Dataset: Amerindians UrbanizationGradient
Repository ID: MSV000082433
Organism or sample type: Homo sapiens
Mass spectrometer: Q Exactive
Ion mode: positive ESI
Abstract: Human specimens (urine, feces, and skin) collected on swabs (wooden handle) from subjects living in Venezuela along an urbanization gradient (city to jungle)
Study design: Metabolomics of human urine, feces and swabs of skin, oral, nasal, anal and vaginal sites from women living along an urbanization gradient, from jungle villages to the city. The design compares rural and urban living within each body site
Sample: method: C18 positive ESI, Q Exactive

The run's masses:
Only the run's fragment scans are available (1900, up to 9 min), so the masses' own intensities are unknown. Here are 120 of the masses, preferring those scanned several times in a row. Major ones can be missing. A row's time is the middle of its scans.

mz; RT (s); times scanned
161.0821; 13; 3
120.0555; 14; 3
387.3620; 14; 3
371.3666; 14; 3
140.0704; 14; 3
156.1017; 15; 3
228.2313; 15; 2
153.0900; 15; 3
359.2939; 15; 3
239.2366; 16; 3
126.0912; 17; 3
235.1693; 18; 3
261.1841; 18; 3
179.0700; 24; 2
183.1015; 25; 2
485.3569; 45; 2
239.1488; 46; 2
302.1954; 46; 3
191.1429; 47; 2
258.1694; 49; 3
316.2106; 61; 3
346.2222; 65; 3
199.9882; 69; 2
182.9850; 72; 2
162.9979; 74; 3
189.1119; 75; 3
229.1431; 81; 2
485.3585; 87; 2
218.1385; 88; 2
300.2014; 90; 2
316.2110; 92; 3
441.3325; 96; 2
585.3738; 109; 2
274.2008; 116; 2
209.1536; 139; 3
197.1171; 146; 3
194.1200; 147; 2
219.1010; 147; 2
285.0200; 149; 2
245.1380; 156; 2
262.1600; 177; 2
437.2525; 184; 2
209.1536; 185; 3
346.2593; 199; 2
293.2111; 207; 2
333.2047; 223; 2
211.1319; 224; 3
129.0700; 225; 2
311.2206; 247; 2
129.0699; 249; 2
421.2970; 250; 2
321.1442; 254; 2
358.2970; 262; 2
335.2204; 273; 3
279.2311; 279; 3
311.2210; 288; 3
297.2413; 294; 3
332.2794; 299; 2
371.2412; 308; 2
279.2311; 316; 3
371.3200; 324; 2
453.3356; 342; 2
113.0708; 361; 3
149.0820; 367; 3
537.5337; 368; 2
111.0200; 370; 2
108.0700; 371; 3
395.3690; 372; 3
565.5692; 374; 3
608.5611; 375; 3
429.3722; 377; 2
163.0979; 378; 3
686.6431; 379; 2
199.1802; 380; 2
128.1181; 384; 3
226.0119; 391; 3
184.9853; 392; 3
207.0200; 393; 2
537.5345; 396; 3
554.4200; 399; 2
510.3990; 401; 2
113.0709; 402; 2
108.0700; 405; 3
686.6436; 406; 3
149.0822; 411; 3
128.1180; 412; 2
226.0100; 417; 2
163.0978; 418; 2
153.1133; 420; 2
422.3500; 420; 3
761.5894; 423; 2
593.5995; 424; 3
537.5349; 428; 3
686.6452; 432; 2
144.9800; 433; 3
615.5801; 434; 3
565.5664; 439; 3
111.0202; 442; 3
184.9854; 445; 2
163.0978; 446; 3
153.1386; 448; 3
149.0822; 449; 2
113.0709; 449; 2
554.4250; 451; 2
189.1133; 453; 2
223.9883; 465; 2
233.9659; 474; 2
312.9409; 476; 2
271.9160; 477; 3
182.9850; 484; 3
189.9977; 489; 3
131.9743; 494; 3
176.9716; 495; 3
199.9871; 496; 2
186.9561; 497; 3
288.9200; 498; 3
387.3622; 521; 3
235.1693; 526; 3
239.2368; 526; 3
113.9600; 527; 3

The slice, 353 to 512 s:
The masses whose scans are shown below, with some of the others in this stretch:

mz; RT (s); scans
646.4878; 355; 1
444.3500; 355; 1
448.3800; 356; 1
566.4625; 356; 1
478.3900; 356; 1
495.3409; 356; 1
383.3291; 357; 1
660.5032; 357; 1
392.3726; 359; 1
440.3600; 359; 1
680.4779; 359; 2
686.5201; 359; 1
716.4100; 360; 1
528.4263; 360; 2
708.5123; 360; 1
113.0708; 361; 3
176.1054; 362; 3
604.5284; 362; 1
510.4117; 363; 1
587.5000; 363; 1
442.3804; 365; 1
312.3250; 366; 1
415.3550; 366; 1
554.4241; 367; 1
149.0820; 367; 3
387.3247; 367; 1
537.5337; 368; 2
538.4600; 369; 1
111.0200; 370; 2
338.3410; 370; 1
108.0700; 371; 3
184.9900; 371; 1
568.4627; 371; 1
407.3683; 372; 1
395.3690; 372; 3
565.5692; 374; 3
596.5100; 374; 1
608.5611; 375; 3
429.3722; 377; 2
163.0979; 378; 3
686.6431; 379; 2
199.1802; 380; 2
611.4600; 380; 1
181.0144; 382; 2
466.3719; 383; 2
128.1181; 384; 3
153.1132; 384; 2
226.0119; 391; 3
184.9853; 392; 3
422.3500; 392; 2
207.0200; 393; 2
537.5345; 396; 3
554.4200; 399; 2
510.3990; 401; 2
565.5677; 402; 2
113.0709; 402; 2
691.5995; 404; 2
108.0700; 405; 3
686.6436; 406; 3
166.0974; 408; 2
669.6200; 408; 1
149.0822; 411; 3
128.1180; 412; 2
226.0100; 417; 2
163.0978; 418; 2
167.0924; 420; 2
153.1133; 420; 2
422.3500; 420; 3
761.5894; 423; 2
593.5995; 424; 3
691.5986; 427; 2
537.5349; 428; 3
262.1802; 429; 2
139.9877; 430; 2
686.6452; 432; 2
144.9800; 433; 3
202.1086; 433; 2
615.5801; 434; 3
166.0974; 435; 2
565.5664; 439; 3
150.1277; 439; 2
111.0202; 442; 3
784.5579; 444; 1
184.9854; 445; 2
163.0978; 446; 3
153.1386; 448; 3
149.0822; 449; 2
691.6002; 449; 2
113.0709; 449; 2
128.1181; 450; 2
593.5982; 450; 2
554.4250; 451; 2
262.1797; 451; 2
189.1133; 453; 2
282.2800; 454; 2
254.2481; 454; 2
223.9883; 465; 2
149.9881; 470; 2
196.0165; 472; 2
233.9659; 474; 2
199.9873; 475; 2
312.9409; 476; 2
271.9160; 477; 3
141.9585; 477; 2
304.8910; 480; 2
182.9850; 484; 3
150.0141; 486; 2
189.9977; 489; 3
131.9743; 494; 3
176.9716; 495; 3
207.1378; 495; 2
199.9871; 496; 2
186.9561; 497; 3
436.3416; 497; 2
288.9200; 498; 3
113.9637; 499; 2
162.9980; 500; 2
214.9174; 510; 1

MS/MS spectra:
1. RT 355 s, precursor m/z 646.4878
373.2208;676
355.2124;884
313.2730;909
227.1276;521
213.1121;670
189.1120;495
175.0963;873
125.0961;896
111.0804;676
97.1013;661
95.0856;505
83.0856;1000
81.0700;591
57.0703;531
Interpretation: Best ion formula, uncertain: C35H68NO9+.
Assigned peaks: 57.0703 C4H9+; 81.0700 C6H9+; 83.0856 C6H11+; 95.0856 C7H11+; 97.1013 C7H13+; 111.0804 C7H11O+; 125.0961 C8H13O+; 175.0963 C8H15O4+; 189.1120 C9H17O4+; 213.1121 C11H17O4+; 227.1276 C12H19O4+; 313.2730 C19H37O3+; 355.2124 C19H31O6+; 373.2208 C19H33O7+

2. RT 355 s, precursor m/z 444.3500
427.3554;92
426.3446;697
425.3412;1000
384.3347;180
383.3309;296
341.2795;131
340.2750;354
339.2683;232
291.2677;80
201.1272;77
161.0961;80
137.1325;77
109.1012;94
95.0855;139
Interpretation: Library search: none. No formula scored well. Fragments with one fitting formula: 137.1325 C10H17+, 109.1012 C8H13+, 95.0855 C7H11+.

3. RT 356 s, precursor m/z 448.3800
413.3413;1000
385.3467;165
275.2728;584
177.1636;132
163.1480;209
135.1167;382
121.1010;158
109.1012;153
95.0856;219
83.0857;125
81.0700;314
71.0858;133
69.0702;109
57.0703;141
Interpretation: Best ion formula, uncertain: C28H50NO3+. Confidence 0.77.
Assigned peaks: 57.0703 C4H9+; 69.0702 C5H9+; 71.0858 C5H11+; 81.0700 C6H9+; 83.0857 C6H11+; 95.0856 C7H11+; 109.1012 C8H13+; 135.1167 C10H15+; 163.1480 C12H19+; 177.1636 C13H21+; 275.2728 C20H35+; 385.3467 C27H45O+ (CH5NO2 lost); 413.3413 C28H45O2+ (H2O + NH3 lost)

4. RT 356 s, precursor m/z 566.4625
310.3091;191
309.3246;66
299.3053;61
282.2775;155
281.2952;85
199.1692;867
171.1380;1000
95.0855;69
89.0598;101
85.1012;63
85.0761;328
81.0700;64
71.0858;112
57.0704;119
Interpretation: C30H64NO8+; most likely C30H60O8 as [M+NH4]+. No structure assigned. Confidence 0.80.
Possible structures for C30H60O8 [M+NH4]+ (probability): CCCCCCCCCC(=O)OCCOCCOCCOCCOCCOCCOCCCCCCCC, p=23%; CCCCCCCCCCOCCOCCOCCOCCOCCOCCOC(=O)CCCCCCC, p=20%; other, p=57%
Assigned peaks: 57.0704 C4H9+; 71.0858 C5H11+; 81.0700 C6H9+; 85.1012 C6H13+; 95.0855 C7H11+; 171.1380 C10H19O2+; 199.1692 C12H23O2+; 282.2775 C18H36NO+; 310.3091 C20H40NO+

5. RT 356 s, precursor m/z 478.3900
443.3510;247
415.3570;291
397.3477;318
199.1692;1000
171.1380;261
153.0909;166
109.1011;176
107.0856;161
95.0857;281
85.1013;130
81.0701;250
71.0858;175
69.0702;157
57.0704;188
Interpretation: Best ion formula, uncertain: C29H52NO4+. Confidence 0.83.
Assigned peaks: 57.0704 C4H9+; 69.0702 C5H9+; 71.0858 C5H11+; 81.0701 C6H9+; 85.1013 C6H13+; 95.0857 C7H11+; 107.0856 C8H11+; 109.1011 C8H13+; 153.0909 C9H13O2+; 171.1380 C10H19O2+; 199.1692 C12H23O2+; 397.3477 C28H45O+; 415.3570 C28H47O2+ (CH5NO2 lost); 443.3510 C29H47O3+ (H2O + NH3 lost)

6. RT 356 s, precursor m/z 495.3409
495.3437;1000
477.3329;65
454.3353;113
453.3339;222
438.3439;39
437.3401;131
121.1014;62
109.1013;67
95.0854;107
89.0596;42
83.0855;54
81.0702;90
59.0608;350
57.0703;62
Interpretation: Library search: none. Candidate ion formulas, none certain: C27H47N2O6+ 0.53. Top candidate: [M+H]+ of C27H46N2O6. Under C27H47N2O6+: peaks explained: 477.3329 C27H45N2O5+, 453.3339 C25H45N2O5+, 437.3401 C25H45N2O4+, 109.1013 C8H13+, 95.0854 C7H11+, 83.0855 C6H11+, 81.0702 C6H9+, 59.0608 C2H7N2+, 57.0703 C4H9+. Mass differences fit H2O to 477.3329.

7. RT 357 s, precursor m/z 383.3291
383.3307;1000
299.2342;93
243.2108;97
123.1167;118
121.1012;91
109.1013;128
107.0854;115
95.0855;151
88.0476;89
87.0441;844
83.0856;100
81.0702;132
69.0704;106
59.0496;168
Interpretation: Best ion formula, uncertain: C27H43O+. Another ion of the same compound would help confirm this. Confidence 0.56.
Assigned peaks: 59.0496 C3H7O+; 69.0704 C5H9+; 81.0702 C6H9+; 83.0856 C6H11+; 95.0855 C7H11+; 107.0854 C8H11+; 109.1013 C8H13+; 123.1167 C9H15+; 243.2108 C18H27+; 383.3307 precursor

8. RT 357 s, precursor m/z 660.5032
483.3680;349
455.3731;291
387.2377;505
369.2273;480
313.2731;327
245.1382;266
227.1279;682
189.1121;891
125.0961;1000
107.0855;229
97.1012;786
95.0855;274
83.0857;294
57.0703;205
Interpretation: Best ion formula, uncertain: C36H70NO9+.
Assigned peaks: 57.0703 C4H9+; 83.0857 C6H11+; 95.0855 C7H11+; 97.1012 C7H13+; 107.0855 C8H11+; 125.0961 C8H13O+; 189.1121 C9H17O4+; 227.1279 C12H19O4+; 245.1382 C12H21O5+; 313.2731 C19H37O3+; 387.2377 C20H35O7+; 455.3731 C27H51O5+; 483.3680 C28H51O6+

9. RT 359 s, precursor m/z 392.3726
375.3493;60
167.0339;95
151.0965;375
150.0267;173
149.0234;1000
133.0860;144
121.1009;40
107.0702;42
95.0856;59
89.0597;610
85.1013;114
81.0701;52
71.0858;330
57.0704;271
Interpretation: Ion formula C22H50NO4+; adduct and structure open. Confidence 0.97.
Assigned peaks: 57.0704 C4H9+; 71.0858 C5H11+; 81.0701 C6H9+; 85.1013 C6H13+; 95.0856 C7H11+; 107.0702 C4H11O3+; 151.0965 C6H15O4+; 375.3493 C22H47O4+ (NH3 lost)

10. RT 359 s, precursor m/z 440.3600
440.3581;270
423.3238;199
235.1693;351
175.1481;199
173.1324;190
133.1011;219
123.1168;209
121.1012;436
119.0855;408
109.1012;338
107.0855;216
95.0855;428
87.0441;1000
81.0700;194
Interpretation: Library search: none. No formula scored well. Fragments with one fitting formula: 173.1324 C13H17+, 133.1011 C10H13+, 123.1168 C9H15+, 119.0855 C9H11+, 109.1012 C8H13+, 107.0855 C8H11+, 95.0855 C7H11+, 87.0441 C4H7O2+, 81.0700 C6H9+.

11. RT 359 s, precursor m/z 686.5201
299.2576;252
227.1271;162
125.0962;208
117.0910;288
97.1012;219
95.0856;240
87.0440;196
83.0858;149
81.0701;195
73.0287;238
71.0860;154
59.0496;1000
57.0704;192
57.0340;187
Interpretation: Best ion formula, uncertain: C38H72NO9+.
Assigned peaks: 57.0340 C3H5O+; 57.0704 C4H9+; 59.0496 C3H7O+; 71.0860 C5H11+; 73.0287 C3H5O2+; 81.0701 C6H9+; 83.0858 C6H11+; 87.0440 C4H7O2+; 95.0856 C7H11+; 97.1012 C7H13+; 117.0910 C6H13O2+; 125.0962 C8H13O+; 227.1271 C12H19O4+; 299.2576 C18H35O3+

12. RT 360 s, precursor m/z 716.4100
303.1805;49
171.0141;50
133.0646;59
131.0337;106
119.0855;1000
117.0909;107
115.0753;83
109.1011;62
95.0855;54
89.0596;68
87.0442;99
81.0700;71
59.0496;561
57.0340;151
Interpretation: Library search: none. No formula scored well. Fragments with one fitting formula: 119.0855 C9H11+, 109.1011 C8H13+, 95.0855 C7H11+, 89.0596 C4H9O2+, 87.0442 C4H7O2+, 81.0700 C6H9+, 59.0496 C3H7O+, 57.0340 C3H5O+.

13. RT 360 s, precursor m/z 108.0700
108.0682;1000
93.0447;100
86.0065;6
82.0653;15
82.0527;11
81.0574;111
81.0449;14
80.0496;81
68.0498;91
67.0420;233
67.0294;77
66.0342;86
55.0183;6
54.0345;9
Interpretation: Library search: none. No formula scored well. Fragments with one fitting formula: 93.0447 C5H5N2+, 81.0449 C4H5N2+, 80.0496 C5H6N+, 68.0498 C4H6N+, 67.0294 C3H3N2+, 66.0342 C4H4N+.

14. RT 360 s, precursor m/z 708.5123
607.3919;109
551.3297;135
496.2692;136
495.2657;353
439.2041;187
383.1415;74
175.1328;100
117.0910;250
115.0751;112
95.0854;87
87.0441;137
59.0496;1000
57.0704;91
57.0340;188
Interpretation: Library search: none. No formula scored well. Fragments with one fitting formula: 95.0854 C7H11+, 87.0441 C4H7O2+, 59.0496 C3H7O+, 57.0704 C4H9+, 57.0340 C3H5O+.

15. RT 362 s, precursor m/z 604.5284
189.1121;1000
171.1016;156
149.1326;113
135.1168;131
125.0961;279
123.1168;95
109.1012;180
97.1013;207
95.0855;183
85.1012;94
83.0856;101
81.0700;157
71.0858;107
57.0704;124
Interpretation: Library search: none. Candidate ion formulas, none certain: C38H70NO4+ 0.75. Top candidate: [M+NH4]+ of C38H66O4. Under C38H70NO4+: fragments: 189.1121 C9H17O4+, 171.1016 C9H15O3+, 149.1326 C11H17+, 135.1168 C10H15+, 125.0961 C8H13O+, 123.1168 C9H15+, 109.1012 C8H13+, 97.1013 C7H13+, 95.0855 C7H11+, 85.1012 C6H13+, 83.0856 C6H11+, 81.0700 C6H9+, 71.0858 C5H11+, 57.0704 C4H9+.

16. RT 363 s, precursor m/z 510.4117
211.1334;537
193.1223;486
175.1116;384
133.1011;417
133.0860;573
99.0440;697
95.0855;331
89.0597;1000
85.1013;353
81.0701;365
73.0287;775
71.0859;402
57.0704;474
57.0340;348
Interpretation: Best ion formula, uncertain: C30H56NO5+. Another ion of the same compound would help confirm this. Confidence 0.60.
Assigned peaks: 57.0340 C3H5O+; 57.0704 C4H9+; 71.0859 C5H11+; 73.0287 C3H5O2+; 81.0701 C6H9+; 85.1013 C6H13+; 95.0855 C7H11+; 99.0440 C5H7O2+; 133.1011 C10H13+; 175.1116 C12H15O+; 193.1223 C12H17O2+; 211.1334 C12H19O3+

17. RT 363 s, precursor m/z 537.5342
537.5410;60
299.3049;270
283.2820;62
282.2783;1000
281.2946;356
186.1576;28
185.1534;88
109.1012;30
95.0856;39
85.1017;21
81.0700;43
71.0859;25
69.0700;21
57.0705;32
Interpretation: [M+H]+ of C34H68N2O2; probably N-[2-(hexadecanoylamino)ethyl]hexadecanamide, CCCCCCCCCCCCCCCC(=O)NCCNC(=O)CCCCCCCCCCCCCCC or a near isomer. Confidence 0.71. Likely class: Fatty Acyls.
Assigned peaks: 81.0700 C6H9+; 185.1534 C11H21O2+; 281.2946 C18H37N2+; 282.2783 C18H36NO+; 299.3049 C18H39N2O+; 537.5410 precursor

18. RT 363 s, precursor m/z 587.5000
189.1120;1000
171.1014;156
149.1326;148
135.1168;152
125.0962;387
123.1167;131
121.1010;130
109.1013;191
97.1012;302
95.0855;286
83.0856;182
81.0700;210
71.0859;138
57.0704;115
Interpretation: Best ion formula, uncertain: C38H67O4+. Confidence 0.78.
Assigned peaks: 57.0704 C4H9+; 71.0859 C5H11+; 81.0700 C6H9+; 83.0856 C6H11+; 95.0855 C7H11+; 97.1012 C7H13+; 109.1013 C8H13+; 123.1167 C9H15+; 125.0962 C8H13O+; 135.1168 C10H15+; 149.1326 C11H17+; 171.1014 C9H15O3+; 189.1120 C9H17O4+

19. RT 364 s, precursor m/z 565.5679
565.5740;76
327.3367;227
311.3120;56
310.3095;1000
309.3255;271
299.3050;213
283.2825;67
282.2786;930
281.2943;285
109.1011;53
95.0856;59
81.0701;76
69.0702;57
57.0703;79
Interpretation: [M+H]+ of C36H72N2O2; probably N-[2-(hexadecanoylamino)ethyl]octadecanamide, CCCCCCCCCCCCCCCCCC(=O)NCCNC(=O)CCCCCCCCCCCCCCC or a near isomer. Confidence 0.72.
Assigned peaks: 57.0703 C4H9+; 69.0702 C5H9+; 81.0701 C6H9+; 95.0856 C7H11+; 109.1011 C8H13+; 281.2943 C18H37N2+; 282.2786 C18H36NO+; 299.3050 C18H39N2O+; 309.3255 C20H41N2+; 310.3095 C20H40NO+; 327.3367 C20H43N2O+

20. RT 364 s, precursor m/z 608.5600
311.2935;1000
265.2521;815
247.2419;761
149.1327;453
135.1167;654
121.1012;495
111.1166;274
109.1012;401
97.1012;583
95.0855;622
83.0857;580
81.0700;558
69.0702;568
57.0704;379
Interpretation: C38H74NO4+; most likely C38H70O4 as [M+NH4]+. No structure assigned. Confidence 0.99.
Possible structures for C38H70O4 [M+NH4]+ (probability): Polyoxyethylene dioleate, CCCCCCCCC=CCCCCCCCC(=O)OCCOC(=O)CCCCCCCC=CCCCCCCCC, p=21%; 1-[(Z)-octadec-9-enoyl]oxyethyl (Z)-octadec-9-enoate, CCCCCCCCC=CCCCCCCCC(=O)OC(C)OC(=O)CCCCCCCC=CCCCCCCCC, p=17%; other, p=62%
Assigned peaks: 57.0704 C4H9+; 69.0702 C5H9+; 81.0700 C6H9+; 83.0857 C6H11+; 95.0855 C7H11+; 97.1012 C7H13+; 109.1012 C8H13+; 111.1166 C8H15+; 135.1167 C10H15+; 149.1327 C11H17+; 247.2419 C18H31+; 265.2521 C18H33O+; 311.2935 C20H39O2+

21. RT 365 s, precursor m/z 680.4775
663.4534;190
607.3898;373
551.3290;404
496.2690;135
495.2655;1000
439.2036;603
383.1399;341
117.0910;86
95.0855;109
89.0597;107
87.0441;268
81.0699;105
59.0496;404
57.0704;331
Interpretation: Best ion formula, uncertain: C42H67NO4P+. A better scan would help confirm this. Confidence 0.64.
Assigned peaks: 57.0704 C4H9+; 59.0496 C3H7O+; 81.0699 C6H9+; 95.0855 C7H11+; 383.1399 C22H24O4P+; 439.2036 C26H32O4P+; 495.2655 C30H40O4P+; 551.3290 C34H48O4P+; 607.3898 C38H56O4P+ (C4H11N lost); 663.4534 C42H64O4P+ (NH3 lost)

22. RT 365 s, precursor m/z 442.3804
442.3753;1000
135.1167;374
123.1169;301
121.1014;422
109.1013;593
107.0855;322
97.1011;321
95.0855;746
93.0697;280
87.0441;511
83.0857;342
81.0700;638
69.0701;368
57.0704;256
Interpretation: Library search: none. Candidate ion formulas, none certain: C26H53NO2P+ 0.20. Fragments with one fitting formula: 135.1167 C10H15+, 123.1169 C9H15+, 109.1013 C8H13+, 107.0855 C8H11+, 97.1011 C7H13+, 95.0855 C7H11+, 93.0697 C7H9+, 87.0441 C4H7O2+, 83.0857 C6H11+, 81.0700 C6H9+, 69.0701 C5H9+, 57.0704 C4H9+.

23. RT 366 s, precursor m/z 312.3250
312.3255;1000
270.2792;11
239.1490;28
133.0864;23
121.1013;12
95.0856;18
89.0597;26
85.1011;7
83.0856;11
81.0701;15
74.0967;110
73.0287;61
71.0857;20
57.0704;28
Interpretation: Ion formula C20H42NO+; adduct and structure open. A better scan would help confirm this. Confidence 0.94.
Assigned peaks: 57.0704 C4H9+; 71.0857 C5H11+; 74.0967 C4H12N+; 81.0701 C6H9+; 83.0856 C6H11+; 85.1011 C6H13+; 95.0856 C7H11+; 270.2792 C17H36NO+ (C3H6 lost); 312.3255 precursor

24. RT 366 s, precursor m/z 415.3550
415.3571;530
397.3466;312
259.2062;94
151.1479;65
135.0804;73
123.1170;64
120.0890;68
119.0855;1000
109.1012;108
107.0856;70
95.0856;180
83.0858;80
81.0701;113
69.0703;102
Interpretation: C28H47O2+; most likely C28H46O2 as [M+H]+. No structure assigned. A better scan would help confirm this. Confidence 0.79.
Possible structures for C28H46O2 [M+H]+ (probability): 7-Ketocampesterol, CC(C)C(C)CCC(C)C1CCC2C3C(=O)C=C4CC(O)CCC4(C)C3CCC12C, p=7%; CC(C)C(C)CCC(C)C1CCC2C3C(C=O)=C4CC(O)CCC4(C)C3CCC12C, p=6%; CCC(CCCC1CCC2C3C(=O)C=C4CC(O)CCC4(C)C3CCC12C)C(C)C, p=6%; CC(CCCC(C)(C)C)C1CCC2C3C(=O)C=C4CC(O)CCC4(C)C3CCC12C, p=3%; other, p=78%
Assigned peaks: 69.0703 C5H9+; 81.0701 C6H9+; 83.0858 C6H11+; 95.0856 C7H11+; 107.0856 C8H11+; 109.1012 C8H13+; 119.0855 C9H11+; 123.1170 C9H15+; 135.0804 C9H11O+; 151.1479 C11H19+; 259.2062 C18H27O+; 397.3466 C28H45O+ (H2O lost); 415.3571 precursor

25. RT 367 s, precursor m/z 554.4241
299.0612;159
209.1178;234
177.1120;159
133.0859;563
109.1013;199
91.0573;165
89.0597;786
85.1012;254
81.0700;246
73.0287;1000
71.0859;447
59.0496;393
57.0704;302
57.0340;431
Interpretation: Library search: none. Candidate ion formulas, none certain: C28H60NO9+ 0.28. Fragments with one fitting formula: 109.1013 C8H13+, 89.0597 C4H9O2+, 85.1012 C6H13+, 81.0700 C6H9+, 73.0287 C3H5O2+, 71.0859 C5H11+, 59.0496 C3H7O+, 57.0704 C4H9+, 57.0340 C3H5O+.

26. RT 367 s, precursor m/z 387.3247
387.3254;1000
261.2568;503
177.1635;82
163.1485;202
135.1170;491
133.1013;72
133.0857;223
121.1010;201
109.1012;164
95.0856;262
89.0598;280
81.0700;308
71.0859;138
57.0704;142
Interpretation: Best ion formula, uncertain: C26H43O2+. Confidence 0.62.
Assigned peaks: 57.0704 C4H9+; 71.0859 C5H11+; 81.0700 C6H9+; 95.0856 C7H11+; 109.1012 C8H13+; 133.1013 C10H13+; 135.1170 C10H15+; 163.1485 C12H19+; 177.1635 C13H21+; 261.2568 C19H33+; 387.3254 precursor

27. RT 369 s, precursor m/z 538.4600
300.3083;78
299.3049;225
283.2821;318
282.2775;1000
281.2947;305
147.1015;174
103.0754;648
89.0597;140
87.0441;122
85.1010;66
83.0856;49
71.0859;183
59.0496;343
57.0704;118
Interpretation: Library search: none. No formula scored well. Fragments with one fitting formula: 89.0597 C4H9O2+, 87.0441 C4H7O2+, 85.1010 C6H13+, 71.0859 C5H11+, 59.0496 C3H7O+, 57.0704 C4H9+.

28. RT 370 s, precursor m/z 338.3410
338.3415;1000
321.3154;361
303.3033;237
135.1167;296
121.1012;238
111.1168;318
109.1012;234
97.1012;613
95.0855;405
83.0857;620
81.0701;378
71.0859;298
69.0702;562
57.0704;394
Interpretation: C22H44NO+; most likely C22H43NO as [M+H]+. No structure assigned. Confidence 0.94.
Assigned peaks: 57.0704 C4H9+; 69.0702 C5H9+; 71.0859 C5H11+; 81.0701 C6H9+; 83.0857 C6H11+; 95.0855 C7H11+; 97.1012 C7H13+; 109.1012 C8H13+; 111.1168 C8H15+; 135.1167 C10H15+; 303.3033 C22H39+ (H2O + NH3 lost); 321.3154 C22H41O+ (NH3 lost); 338.3415 precursor

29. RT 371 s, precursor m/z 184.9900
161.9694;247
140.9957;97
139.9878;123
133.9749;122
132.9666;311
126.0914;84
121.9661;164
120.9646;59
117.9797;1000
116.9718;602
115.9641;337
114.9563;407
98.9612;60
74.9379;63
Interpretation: Reads as inorganic or metal-containing ion. Confidence 0.80.

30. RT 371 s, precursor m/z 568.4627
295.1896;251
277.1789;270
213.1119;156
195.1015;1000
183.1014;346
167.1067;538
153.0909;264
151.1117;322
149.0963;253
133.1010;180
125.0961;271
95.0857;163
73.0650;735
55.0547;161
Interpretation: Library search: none. No formula scored well. Fragments with one fitting formula: 133.1010 C10H13+, 95.0857 C7H11+, 55.0547 C4H7+.

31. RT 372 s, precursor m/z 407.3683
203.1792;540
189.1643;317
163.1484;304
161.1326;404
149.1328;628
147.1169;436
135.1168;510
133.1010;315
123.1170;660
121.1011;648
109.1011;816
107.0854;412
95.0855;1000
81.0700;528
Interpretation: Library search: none. Candidate ion formulas, none certain: C30H47+ 0.70. Under C30H47+: peaks explained: 203.1792 C15H23+, 189.1643 C14H21+, 163.1484 C12H19+, 161.1326 C12H17+, 149.1328 C11H17+, 147.1169 C11H15+, 135.1168 C10H15+, 133.1010 C10H13+, 123.1170 C9H15+, 109.1011 C8H13+, 107.0854 C8H11+, 95.0855 C7H11+, 81.0700 C6H9+.

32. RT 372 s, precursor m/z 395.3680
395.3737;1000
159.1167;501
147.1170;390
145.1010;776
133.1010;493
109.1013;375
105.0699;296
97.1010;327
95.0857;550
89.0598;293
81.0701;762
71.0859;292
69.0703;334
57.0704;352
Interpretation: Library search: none. No formula scored well. Fragments with one fitting formula: 159.1167 C12H15+, 147.1170 C11H15+, 145.1010 C11H13+, 133.1010 C10H13+, 109.1013 C8H13+, 105.0699 C8H9+, 97.1010 C7H13+, 95.0857 C7H11+, 89.0598 C4H9O2+, 81.0701 C6H9+, 71.0859 C5H11+, 69.0703 C5H9+, 57.0704 C4H9+.

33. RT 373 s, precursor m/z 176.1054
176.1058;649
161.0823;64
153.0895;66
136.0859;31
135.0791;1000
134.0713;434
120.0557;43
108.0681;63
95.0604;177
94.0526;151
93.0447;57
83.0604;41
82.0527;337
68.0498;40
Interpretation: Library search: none. No formula scored well.

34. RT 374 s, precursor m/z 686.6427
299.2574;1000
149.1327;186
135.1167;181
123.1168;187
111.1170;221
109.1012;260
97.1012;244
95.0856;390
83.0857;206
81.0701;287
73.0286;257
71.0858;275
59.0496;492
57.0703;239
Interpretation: C45H84NO3+; most likely C45H80O3 as [M+NH4]+. No structure assigned. Confidence 0.75.
Assigned peaks: 57.0703 C4H9+; 59.0496 C3H7O+; 71.0858 C5H11+; 73.0286 C3H5O2+; 81.0701 C6H9+; 83.0857 C6H11+; 95.0856 C7H11+; 97.1012 C7H13+; 109.1012 C8H13+; 111.1170 C8H15+; 123.1168 C9H15+; 135.1167 C10H15+; 149.1327 C11H17+; 299.2574 C18H35O3+

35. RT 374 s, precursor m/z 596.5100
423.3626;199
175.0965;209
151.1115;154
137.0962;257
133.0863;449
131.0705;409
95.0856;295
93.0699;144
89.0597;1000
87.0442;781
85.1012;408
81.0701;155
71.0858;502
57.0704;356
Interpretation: C32H70NO8+; most likely C32H66O8 as [M+NH4]+. No structure assigned. A better scan would help confirm this. Confidence 0.91.
Possible structures for C32H66O8 [M+NH4]+ (probability): CCCCCCCCCCCCCCCCCCOCCOCCOCCOCCOCCOCCOCCO, p=46%; other, p=54%
Assigned peaks: 57.0704 C4H9+; 71.0858 C5H11+; 81.0701 C6H9+; 85.1012 C6H13+; 87.0442 C4H7O2+; 93.0699 C7H9+; 95.0856 C7H11+; 131.0705 C6H11O3+; 137.0962 C9H13O+; 151.1115 C10H15O+; 175.0965 C8H15O4+

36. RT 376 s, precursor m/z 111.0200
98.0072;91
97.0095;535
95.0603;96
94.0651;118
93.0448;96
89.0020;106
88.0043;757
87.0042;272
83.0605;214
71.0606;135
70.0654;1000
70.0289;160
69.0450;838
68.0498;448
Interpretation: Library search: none. No formula scored well.

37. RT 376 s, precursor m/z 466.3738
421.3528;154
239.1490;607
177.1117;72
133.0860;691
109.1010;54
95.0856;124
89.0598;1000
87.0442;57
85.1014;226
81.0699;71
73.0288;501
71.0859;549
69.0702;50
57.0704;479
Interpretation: C24H52NO7+; most likely C24H48O7 as [M+NH4]+. No structure assigned. Confidence 0.89.
Possible structures for C24H48O7 [M+NH4]+ (probability): CCCCCCCCCCCCCC(=O)OCCOCCOCCOCCOCCO, p=7%; CCCCCCCCCCCCCOCCOCCOCCOCCOCCOC=O (in silico), p=7%; CCCCCCCCCCCCOCCOCCOCCOCCOCCOC(C)=O, p=4%; other, p=82%
Assigned peaks: 57.0704 C4H9+; 69.0702 C5H9+; 71.0859 C5H11+; 73.0288 C3H5O2+; 81.0699 C6H9+; 85.1014 C6H13+; 87.0442 C4H7O2+; 95.0856 C7H11+; 109.1010 C8H13+; 239.1490 C10H23O6+; 421.3528 C23H49O6+ (CH3NO lost)

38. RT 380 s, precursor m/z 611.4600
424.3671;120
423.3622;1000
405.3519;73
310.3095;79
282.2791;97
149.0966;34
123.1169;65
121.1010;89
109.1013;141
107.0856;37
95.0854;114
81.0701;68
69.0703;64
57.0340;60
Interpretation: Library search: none. No formula scored well. Fragments with one fitting formula: 123.1169 C9H15+, 109.1013 C8H13+, 95.0854 C7H11+, 81.0701 C6H9+, 69.0703 C5H9+, 57.0340 C3H5O+.

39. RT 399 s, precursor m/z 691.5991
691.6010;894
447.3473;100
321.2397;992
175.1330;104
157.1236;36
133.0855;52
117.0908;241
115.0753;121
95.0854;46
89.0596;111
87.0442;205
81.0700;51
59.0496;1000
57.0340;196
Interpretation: Best ion formula, uncertain: C45H80NaO3+. Confidence 0.66.
Possible structures for C45H80O3 [M+Na]+ (probability): CCCCCCC(O)CC=CCCCCCCCC(=O)OC1CCC2(C)C(CCC3C2CCC2(C)C(C(C)CCCC(C)C)CCC32)C1 (in silico), p=13%; other, p=87%
Assigned peaks: 57.0340 C3H5O+; 59.0496 C3H7O+; 81.0700 C6H9+; 87.0442 C4H7O2+; 95.0854 C7H11+; 115.0753 C6H11O2+; 117.0908 C6H13O2+; 175.1330 C9H19O3+; 321.2397 C18H34NaO3+; 691.6010 precursor

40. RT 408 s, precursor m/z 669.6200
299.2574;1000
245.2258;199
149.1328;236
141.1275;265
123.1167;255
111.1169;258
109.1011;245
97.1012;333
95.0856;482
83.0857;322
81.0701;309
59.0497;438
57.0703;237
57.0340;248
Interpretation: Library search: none. Candidate ion formulas, none certain: C45H81O3+ 0.64. Top candidate: [M+H]+ of C45H80O3. Under C45H81O3+: fragment formulas: 299.2574 C18H35O3+, 245.2258 C18H29+, 149.1328 C11H17+, 141.1275 C9H17O+, 123.1167 C9H15+, 111.1169 C8H15+, 109.1011 C8H13+, 97.1012 C7H13+, 95.0856 C7H11+, 83.0857 C6H11+, 81.0701 C6H9+, 59.0497 C3H7O+, 57.0703 C4H9+, 57.0340 C3H5O+.

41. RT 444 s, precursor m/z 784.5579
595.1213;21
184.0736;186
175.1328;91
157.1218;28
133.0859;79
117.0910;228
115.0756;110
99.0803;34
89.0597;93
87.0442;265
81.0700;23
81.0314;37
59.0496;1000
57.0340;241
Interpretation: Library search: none. No formula scored well. Fragments with one fitting formula: 89.0597 C4H9O2+, 87.0442 C4H7O2+, 59.0496 C3H7O+, 57.0340 C3H5O+.

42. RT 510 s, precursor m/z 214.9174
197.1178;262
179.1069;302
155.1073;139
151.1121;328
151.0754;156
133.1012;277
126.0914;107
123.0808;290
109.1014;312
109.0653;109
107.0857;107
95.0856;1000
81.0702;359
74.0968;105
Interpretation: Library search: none. No formula scored well.

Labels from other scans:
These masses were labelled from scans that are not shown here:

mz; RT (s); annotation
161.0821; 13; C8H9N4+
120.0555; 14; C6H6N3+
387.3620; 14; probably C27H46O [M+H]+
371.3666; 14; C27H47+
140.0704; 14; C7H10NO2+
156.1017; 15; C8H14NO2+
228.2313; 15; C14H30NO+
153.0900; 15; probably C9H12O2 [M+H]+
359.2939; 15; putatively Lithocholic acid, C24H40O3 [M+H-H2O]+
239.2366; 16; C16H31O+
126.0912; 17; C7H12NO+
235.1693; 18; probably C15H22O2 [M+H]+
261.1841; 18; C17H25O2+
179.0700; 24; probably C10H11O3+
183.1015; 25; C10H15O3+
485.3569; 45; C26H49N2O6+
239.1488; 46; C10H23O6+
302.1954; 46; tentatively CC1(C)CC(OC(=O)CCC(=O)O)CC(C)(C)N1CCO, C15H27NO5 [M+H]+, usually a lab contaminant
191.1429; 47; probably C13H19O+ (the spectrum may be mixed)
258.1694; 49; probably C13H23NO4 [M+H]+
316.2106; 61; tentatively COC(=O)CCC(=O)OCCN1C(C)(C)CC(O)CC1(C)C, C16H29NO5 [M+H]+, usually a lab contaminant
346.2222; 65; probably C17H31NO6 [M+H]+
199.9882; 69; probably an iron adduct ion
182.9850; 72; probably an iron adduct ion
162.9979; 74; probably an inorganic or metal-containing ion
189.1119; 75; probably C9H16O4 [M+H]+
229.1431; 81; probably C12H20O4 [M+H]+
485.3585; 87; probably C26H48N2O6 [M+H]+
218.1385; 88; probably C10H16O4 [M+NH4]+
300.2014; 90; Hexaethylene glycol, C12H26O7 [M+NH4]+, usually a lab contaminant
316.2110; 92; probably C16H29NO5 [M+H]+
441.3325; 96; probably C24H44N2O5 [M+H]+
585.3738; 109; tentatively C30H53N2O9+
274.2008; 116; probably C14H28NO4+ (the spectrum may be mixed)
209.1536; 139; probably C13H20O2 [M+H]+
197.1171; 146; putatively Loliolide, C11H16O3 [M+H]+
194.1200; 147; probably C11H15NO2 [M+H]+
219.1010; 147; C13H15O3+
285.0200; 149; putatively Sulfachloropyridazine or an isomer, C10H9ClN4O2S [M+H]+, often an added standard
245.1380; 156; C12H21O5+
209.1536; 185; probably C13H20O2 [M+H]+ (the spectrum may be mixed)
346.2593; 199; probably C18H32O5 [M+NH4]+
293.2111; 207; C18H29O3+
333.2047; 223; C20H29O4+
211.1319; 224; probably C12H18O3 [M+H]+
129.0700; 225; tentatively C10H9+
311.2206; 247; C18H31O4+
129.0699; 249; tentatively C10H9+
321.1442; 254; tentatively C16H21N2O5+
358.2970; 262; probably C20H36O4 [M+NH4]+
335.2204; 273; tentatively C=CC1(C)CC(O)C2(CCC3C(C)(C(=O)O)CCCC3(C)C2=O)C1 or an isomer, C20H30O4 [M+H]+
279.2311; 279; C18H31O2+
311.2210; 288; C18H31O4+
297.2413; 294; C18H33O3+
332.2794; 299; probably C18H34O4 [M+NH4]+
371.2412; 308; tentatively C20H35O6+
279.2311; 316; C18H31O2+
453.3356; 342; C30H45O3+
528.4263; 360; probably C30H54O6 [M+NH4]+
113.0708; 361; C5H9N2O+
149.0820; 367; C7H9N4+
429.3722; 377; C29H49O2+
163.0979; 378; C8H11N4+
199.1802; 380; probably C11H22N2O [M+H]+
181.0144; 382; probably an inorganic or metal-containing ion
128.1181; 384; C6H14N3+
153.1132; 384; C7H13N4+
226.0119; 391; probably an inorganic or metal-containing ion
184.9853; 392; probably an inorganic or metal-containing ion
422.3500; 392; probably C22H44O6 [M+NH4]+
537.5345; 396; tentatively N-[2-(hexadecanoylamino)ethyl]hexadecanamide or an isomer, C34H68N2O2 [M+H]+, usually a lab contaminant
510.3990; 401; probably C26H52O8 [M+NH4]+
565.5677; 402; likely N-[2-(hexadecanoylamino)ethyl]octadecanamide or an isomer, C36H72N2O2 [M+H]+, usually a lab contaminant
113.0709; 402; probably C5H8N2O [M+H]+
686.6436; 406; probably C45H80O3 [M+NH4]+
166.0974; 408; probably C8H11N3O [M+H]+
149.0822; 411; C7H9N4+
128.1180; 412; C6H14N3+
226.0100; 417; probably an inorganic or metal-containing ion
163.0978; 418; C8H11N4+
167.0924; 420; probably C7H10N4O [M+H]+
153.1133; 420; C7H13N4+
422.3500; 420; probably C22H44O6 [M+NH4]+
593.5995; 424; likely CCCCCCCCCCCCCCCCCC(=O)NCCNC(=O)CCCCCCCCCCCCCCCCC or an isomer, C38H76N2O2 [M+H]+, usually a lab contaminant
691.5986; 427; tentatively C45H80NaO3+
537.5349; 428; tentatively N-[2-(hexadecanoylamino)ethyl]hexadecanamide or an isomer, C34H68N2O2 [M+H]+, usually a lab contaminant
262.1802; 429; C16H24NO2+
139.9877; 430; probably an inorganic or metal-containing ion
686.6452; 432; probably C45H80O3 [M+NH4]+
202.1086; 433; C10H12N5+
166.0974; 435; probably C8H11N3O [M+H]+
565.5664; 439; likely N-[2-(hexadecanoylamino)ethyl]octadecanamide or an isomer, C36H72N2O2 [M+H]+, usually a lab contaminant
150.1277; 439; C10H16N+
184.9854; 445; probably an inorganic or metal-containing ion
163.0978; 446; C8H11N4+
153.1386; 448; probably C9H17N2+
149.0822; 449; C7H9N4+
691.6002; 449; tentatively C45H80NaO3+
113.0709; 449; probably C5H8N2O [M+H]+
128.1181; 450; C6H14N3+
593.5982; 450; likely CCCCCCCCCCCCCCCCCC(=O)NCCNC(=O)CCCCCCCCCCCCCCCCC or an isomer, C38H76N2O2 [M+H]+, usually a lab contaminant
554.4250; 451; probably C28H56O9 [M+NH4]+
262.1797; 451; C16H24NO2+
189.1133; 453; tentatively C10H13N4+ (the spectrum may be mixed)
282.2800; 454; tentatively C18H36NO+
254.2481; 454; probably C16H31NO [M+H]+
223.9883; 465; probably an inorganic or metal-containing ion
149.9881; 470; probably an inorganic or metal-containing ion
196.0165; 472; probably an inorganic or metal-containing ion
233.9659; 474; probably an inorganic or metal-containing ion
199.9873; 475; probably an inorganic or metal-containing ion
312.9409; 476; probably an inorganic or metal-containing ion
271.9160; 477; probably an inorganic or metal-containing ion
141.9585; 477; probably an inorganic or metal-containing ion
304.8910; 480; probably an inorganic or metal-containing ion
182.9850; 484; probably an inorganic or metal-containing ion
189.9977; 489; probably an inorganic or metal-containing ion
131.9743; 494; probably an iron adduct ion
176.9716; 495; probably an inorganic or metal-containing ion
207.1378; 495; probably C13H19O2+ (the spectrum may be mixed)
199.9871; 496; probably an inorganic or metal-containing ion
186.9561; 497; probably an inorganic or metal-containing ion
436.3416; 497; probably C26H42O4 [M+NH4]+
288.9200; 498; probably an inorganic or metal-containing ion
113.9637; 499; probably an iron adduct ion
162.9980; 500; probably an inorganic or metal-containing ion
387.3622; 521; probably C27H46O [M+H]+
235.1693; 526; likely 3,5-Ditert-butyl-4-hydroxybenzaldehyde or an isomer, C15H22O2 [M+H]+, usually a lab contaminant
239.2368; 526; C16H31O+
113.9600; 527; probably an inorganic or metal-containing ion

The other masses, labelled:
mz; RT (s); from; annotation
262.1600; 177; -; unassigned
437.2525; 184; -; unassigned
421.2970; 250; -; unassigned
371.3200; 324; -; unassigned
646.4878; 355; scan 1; tentatively C35H68NO9+
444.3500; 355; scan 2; unassigned
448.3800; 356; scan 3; tentatively C28H50NO3+
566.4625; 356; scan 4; probably C30H60O8 [M+NH4]+
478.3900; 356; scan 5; tentatively C29H52NO4+
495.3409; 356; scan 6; unassigned
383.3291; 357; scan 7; tentatively C27H43O+
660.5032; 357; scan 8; tentatively C36H70NO9+
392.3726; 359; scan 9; C22H50NO4+
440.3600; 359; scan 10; unassigned
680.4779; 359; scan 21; tentatively C42H67NO4P+
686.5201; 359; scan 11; tentatively C38H72NO9+
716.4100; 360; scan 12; unassigned
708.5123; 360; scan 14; unassigned
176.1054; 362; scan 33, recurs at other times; unassigned (perhaps background, or a peak's tail)
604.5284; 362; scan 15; unassigned
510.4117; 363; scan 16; tentatively C30H56NO5+
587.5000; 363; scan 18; tentatively C38H67O4+
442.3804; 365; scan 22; unassigned
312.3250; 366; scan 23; probably C20H42NO+
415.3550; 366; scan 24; probably C28H46O2 [M+H]+
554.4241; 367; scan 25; unassigned
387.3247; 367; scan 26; tentatively C26H43O2+
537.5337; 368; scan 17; likely N-[2-(hexadecanoylamino)ethyl]hexadecanamide or an isomer, C34H68N2O2 [M+H]+, usually a lab contaminant
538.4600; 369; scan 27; unassigned
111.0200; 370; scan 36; unassigned
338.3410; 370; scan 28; probably C22H43NO [M+H]+
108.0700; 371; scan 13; unassigned
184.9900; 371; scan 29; probably an inorganic or metal-containing ion
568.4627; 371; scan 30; unassigned
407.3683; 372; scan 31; unassigned
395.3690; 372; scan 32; unassigned
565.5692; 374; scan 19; likely N-[2-(hexadecanoylamino)ethyl]octadecanamide or an isomer, C36H72N2O2 [M+H]+, usually a lab contaminant
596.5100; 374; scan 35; probably C32H66O8 [M+NH4]+
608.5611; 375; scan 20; probably C38H70O4 [M+NH4]+
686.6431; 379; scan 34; probably C45H80O3 [M+NH4]+
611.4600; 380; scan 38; unassigned
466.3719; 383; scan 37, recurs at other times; probably C24H48O7 [M+NH4]+ (perhaps background, or a peak's tail)
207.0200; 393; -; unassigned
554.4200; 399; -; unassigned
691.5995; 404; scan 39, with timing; probably [M+Na]+ of the molecule that gives 686.6436 (C45H80O3)
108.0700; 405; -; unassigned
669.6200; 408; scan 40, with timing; probably [M+H]+ of the molecule that gives 686.6436 (C45H80O3)
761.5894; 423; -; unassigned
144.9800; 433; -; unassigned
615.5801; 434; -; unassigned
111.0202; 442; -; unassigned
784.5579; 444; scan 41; unassigned
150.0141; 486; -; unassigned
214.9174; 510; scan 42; unassigned

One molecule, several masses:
- At 406 s, 3 masses probably come from one molecule, C45H80O3: 686.6436 [M+NH4]+, 669.6200 [M+H]+ and 691.5995 [M+Na]+.